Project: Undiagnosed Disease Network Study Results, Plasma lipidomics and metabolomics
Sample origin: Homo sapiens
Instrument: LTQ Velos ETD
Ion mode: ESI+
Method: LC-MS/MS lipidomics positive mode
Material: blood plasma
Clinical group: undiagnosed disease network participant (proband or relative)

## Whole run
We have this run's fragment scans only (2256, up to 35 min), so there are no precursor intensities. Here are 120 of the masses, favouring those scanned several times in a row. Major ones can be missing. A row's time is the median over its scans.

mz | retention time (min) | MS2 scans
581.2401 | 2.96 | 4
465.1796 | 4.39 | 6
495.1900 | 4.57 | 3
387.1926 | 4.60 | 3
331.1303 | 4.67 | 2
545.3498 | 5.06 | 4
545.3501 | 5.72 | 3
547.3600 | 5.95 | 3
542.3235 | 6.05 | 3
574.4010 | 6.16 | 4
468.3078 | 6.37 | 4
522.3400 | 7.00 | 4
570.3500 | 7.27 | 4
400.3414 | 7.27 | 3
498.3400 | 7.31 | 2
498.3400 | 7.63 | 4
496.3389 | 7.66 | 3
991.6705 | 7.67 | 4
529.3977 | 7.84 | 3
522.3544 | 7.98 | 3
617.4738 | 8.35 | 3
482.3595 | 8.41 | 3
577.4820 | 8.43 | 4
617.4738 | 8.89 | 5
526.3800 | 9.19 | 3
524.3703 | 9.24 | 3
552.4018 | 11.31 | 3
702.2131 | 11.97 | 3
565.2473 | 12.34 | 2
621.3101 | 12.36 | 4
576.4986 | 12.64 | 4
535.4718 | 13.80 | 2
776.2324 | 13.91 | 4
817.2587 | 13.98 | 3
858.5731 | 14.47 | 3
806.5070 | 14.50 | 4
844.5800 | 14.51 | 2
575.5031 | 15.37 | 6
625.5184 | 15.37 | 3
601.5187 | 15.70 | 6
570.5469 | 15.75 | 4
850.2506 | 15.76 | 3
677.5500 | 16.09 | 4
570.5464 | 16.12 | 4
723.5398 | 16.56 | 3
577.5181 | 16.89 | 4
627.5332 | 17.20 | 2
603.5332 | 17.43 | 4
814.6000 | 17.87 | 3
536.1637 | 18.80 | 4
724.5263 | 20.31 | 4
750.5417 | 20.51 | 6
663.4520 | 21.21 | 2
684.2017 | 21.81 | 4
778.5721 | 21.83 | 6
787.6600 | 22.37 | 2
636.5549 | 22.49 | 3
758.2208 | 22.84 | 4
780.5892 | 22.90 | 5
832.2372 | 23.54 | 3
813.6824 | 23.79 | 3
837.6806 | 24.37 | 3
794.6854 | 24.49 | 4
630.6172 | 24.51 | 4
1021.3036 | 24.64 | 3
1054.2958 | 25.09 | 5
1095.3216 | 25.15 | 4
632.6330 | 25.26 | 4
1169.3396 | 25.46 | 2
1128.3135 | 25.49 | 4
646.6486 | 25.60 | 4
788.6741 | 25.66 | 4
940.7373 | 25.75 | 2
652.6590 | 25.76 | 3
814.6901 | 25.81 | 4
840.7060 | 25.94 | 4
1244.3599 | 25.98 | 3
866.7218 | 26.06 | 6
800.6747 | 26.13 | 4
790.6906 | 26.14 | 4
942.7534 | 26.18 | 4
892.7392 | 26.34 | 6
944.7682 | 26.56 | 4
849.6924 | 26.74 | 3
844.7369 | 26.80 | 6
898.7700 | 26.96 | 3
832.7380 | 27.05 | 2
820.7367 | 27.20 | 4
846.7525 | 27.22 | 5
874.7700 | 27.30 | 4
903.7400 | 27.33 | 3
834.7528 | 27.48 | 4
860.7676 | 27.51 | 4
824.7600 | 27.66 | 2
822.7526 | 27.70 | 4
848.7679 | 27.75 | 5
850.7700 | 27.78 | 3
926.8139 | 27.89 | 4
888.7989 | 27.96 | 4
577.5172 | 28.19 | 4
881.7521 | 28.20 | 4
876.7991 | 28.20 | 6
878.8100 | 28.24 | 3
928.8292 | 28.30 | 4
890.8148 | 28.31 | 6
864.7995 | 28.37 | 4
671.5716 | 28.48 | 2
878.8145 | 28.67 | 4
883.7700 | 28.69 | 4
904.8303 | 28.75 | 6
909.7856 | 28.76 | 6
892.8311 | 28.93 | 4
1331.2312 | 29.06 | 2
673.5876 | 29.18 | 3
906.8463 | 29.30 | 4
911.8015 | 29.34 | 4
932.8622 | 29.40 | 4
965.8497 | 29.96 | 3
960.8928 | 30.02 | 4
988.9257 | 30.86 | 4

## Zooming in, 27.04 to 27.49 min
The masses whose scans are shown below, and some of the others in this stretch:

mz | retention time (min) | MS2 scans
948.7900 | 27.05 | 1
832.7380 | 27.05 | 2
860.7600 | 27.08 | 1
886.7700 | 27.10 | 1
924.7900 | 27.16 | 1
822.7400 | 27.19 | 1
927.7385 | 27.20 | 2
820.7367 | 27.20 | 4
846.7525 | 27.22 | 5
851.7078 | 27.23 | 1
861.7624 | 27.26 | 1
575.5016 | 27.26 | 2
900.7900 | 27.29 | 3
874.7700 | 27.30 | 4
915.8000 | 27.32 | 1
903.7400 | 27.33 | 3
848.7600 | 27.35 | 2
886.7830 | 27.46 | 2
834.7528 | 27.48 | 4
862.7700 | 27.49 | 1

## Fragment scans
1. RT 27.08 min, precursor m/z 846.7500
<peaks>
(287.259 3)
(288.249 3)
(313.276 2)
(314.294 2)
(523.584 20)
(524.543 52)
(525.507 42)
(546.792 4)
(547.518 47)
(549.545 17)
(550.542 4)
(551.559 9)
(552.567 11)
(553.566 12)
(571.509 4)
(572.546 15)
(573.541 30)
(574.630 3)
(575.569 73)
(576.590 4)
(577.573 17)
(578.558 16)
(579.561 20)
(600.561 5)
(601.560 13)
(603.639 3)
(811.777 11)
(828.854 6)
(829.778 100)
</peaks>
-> Composition C53H100NO6+; not identified further. This scan alone may not settle the call.

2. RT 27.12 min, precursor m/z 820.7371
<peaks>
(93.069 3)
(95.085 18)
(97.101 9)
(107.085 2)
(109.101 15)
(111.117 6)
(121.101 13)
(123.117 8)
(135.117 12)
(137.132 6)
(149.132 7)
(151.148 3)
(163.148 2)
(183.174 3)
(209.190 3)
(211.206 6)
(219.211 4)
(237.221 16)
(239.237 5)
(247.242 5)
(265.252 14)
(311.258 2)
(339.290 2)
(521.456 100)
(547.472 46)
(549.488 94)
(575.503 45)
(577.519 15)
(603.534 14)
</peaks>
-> Lipid: TG 48:2 (C51H94O6, [M+NH4]+). Sum composition; the individual chains are not resolved.
Annotated peaks: 603.534 C39H71O4+ | 577.519 C37H69O4+ | 575.503 C37H67O4+ | 549.488 C35H65O4+ | 547.472 C35H63O4+ | 521.456 C33H61O4+ | 265.252 C18H33O+ | 247.242 C18H31+ | 239.237 C16H31O+ | 237.221 C16H29O+ | 219.211 C16H27+ | 211.206 C14H27O+ | 149.132 C11H17+ | 137.132 C10H17+ | 135.117 C10H15+ | 123.117 C9H15+ | 121.101 C9H13+ | 111.117 C8H15+ | 109.101 C8H13+ | 97.101 C7H13+ | 95.085 C7H11+

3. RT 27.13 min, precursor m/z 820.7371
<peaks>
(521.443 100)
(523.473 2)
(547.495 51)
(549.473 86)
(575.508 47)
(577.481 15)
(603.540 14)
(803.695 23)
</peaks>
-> Composition C51H98NO6+; not identified further. Class: Glycerolipids.
Annotated peaks: 577.481 C36H65O5+ | 549.473 C34H63NO4+• | 547.495 C32H67O6+ | 521.443 C32H59NO4+•

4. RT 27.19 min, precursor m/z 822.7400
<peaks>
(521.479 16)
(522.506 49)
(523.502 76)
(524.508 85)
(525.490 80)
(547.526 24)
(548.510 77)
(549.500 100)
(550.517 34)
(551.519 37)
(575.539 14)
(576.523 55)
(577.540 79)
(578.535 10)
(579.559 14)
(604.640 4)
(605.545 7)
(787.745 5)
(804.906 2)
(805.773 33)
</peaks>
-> Ion formula probably C51H98NO6+. The selected precursor is its M+2 isotope peak.

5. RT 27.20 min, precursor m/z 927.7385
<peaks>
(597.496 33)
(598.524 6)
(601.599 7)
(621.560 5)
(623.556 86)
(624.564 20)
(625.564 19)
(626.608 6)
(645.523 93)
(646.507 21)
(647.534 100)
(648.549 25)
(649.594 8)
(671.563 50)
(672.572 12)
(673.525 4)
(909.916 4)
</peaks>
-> Composition C59H100NaO6+; not identified further. This scan alone may not settle the call.

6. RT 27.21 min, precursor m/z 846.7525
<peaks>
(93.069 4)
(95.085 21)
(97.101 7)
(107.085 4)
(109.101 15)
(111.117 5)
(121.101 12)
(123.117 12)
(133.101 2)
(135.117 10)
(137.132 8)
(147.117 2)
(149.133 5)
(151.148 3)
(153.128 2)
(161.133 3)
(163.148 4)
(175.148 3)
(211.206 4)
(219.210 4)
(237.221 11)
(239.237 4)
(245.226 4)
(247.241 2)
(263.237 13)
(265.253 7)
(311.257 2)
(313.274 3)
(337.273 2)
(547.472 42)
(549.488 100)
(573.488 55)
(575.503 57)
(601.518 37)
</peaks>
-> [M+NH4]+ of TG 50:3, C53H96O6 (rule-based lipid annotation).
Annotated peaks: 601.518 C39H69O4+ | 575.503 C37H67O4+ | 573.488 C37H65O4+ | 549.488 C35H65O4+ | 547.472 C35H63O4+ | 265.253 C18H33O+ | 263.237 C18H31O+ | 245.226 C18H29+ | 239.237 C16H31O+ | 237.221 C16H29O+ | 211.206 C14H27O+ | 149.133 C11H17+ | 137.132 C10H17+ | 135.117 C10H15+ | 123.117 C9H15+ | 121.101 C9H13+ | 111.117 C8H15+ | 109.101 C8H13+ | 107.085 C8H11+ | 97.101 C7H13+ | 95.085 C7H11+ | 93.069 C7H9+

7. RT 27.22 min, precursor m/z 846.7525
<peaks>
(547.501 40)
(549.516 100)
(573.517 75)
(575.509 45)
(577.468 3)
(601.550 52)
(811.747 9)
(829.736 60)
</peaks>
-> Composition C53H100NO6+; not identified further. This scan alone may not settle the call.

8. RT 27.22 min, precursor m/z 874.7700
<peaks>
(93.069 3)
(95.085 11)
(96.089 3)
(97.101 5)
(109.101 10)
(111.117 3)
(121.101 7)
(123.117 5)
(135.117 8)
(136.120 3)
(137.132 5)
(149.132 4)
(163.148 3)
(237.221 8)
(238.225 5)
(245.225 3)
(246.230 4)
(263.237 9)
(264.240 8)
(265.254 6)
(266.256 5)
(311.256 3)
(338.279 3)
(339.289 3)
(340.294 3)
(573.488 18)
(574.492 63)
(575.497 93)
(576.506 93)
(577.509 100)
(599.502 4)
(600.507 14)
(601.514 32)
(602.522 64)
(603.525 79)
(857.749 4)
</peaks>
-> By mass alone: 135.117 C10H15+, 123.117 C9H15+, 121.101 C9H13+, 109.101 C8H13+, 97.101 C7H13+, 95.085 C7H11+. Formula: undetermined. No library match.

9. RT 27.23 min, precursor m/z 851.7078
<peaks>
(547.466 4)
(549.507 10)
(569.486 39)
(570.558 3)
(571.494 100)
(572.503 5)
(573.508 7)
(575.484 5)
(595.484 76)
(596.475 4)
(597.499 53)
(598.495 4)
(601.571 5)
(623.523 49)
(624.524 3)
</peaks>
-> Comes out with scan 6, and together they fit one molecule, C53H96O6, as [M+NH4]+ there and [M+Na]+ here. That would make the ion C53H96NaO6+.

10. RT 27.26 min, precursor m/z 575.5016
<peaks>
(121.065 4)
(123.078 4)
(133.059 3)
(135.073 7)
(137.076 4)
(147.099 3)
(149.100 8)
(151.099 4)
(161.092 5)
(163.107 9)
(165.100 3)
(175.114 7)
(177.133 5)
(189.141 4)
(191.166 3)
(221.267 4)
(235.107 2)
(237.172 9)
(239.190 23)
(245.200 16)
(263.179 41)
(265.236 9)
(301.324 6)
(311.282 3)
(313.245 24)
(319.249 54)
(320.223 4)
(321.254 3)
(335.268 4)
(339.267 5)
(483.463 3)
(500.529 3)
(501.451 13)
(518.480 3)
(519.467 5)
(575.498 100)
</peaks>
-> By mass alone: 161.092 C6H13N2O3+, 121.065 C8H9O+. Formula: undetermined. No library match.

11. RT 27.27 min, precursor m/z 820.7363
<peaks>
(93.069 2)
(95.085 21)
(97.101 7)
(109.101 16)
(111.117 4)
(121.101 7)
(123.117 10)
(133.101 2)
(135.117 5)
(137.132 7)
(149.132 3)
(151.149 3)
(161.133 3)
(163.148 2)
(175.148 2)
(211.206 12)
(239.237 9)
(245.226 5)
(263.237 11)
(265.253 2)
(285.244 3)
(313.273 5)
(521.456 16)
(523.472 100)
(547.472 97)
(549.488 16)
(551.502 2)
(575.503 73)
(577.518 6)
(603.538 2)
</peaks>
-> Lipid: TG 48:2 (C51H94O6, [M+NH4]+). Sum composition; the individual chains are not resolved.
Annotated peaks: 577.518 C37H69O4+ | 575.503 C37H67O4+ | 549.488 C35H65O4+ | 547.472 C35H63O4+ | 523.472 C33H63O4+ | 521.456 C33H61O4+ | 313.273 C19H37O3+ | 263.237 C18H31O+ | 245.226 C18H29+ | 239.237 C16H31O+ | 211.206 C14H27O+ | 137.132 C10H17+ | 135.117 C10H15+ | 123.117 C9H15+ | 121.101 C9H13+ | 111.117 C8H15+ | 109.101 C8H13+ | 97.101 C7H13+ | 95.085 C7H11+

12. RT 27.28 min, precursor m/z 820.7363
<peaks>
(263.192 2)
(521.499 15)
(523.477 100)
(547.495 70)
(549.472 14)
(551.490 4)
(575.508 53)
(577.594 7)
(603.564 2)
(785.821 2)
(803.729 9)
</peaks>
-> Composition C51H98NO6+; not identified further.

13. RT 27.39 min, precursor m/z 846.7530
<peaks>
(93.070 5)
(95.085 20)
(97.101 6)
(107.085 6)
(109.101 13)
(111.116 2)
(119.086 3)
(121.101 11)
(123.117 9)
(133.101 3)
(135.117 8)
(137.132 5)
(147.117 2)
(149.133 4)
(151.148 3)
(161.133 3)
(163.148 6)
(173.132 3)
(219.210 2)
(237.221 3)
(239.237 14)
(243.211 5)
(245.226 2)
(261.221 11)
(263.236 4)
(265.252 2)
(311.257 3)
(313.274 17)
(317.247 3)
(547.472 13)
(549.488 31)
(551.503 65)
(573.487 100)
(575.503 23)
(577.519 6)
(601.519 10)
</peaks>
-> Lipid: TG 50:3 (C53H96O6, [M+NH4]+). Only the total of carbons and double bonds is known.
Annotated peaks: 601.519 C39H69O4+ | 577.519 C37H69O4+ | 575.503 C37H67O4+ | 573.487 C37H65O4+ | 551.503 C35H67O4+ | 549.488 C35H65O4+ | 547.472 C35H63O4+ | 313.274 C19H37O3+ | 263.236 C18H31O+ | 261.221 C18H29O+ | 243.211 C18H27+ | 239.237 C16H31O+ | 163.148 C12H19+ | 149.133 C11H17+ | 137.132 C10H17+ | 135.117 C10H15+ | 123.117 C9H15+ | 121.101 C9H13+ | 109.101 C8H13+ | 107.085 C8H11+ | 97.101 C7H13+ | 95.085 C7H11+ | 93.070 C7H9+

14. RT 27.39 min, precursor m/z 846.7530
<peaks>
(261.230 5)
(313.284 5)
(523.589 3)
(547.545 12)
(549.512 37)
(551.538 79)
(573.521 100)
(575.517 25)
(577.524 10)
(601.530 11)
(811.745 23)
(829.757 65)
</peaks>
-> Ion formula probably C53H100NO6+. This scan alone may not settle the call.

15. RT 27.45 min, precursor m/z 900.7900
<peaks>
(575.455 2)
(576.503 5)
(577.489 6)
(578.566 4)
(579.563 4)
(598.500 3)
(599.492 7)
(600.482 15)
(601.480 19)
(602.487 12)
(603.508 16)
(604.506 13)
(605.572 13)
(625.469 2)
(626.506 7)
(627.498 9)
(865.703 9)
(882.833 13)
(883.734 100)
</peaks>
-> Composition C57H104NO6+; not identified further. The selected precursor is its M+2 isotope peak.

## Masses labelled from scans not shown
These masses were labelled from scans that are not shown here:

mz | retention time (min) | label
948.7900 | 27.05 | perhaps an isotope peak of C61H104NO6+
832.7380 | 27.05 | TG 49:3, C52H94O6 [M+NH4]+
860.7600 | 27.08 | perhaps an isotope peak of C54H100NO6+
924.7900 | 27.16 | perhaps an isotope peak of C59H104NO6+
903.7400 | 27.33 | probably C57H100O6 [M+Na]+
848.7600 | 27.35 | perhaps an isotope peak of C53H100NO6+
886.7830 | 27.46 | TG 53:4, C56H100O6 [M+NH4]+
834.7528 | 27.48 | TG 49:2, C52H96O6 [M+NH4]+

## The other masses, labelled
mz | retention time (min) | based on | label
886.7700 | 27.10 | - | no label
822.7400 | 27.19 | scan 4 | perhaps an isotope peak of C51H98NO6+
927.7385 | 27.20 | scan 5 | probably C59H100NaO6+
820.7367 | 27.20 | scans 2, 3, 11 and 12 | TG 48:2, C51H94O6 [M+NH4]+
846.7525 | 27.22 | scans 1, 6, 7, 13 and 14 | TG 50:3, C53H96O6 [M+NH4]+
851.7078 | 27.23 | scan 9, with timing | probably [M+Na]+ of the molecule that gives 846.7525 (TG 50:3)
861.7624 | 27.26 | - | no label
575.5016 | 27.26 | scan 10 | no label
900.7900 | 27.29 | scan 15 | perhaps an isotope peak of C57H104NO6+
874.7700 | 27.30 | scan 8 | no label
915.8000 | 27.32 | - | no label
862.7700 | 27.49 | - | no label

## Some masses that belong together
- At 27.22 min, 2 masses probably come from one molecule, TG 50:3 (C53H96O6): 846.7525 [M+NH4]+ and 851.7078 [M+Na]+.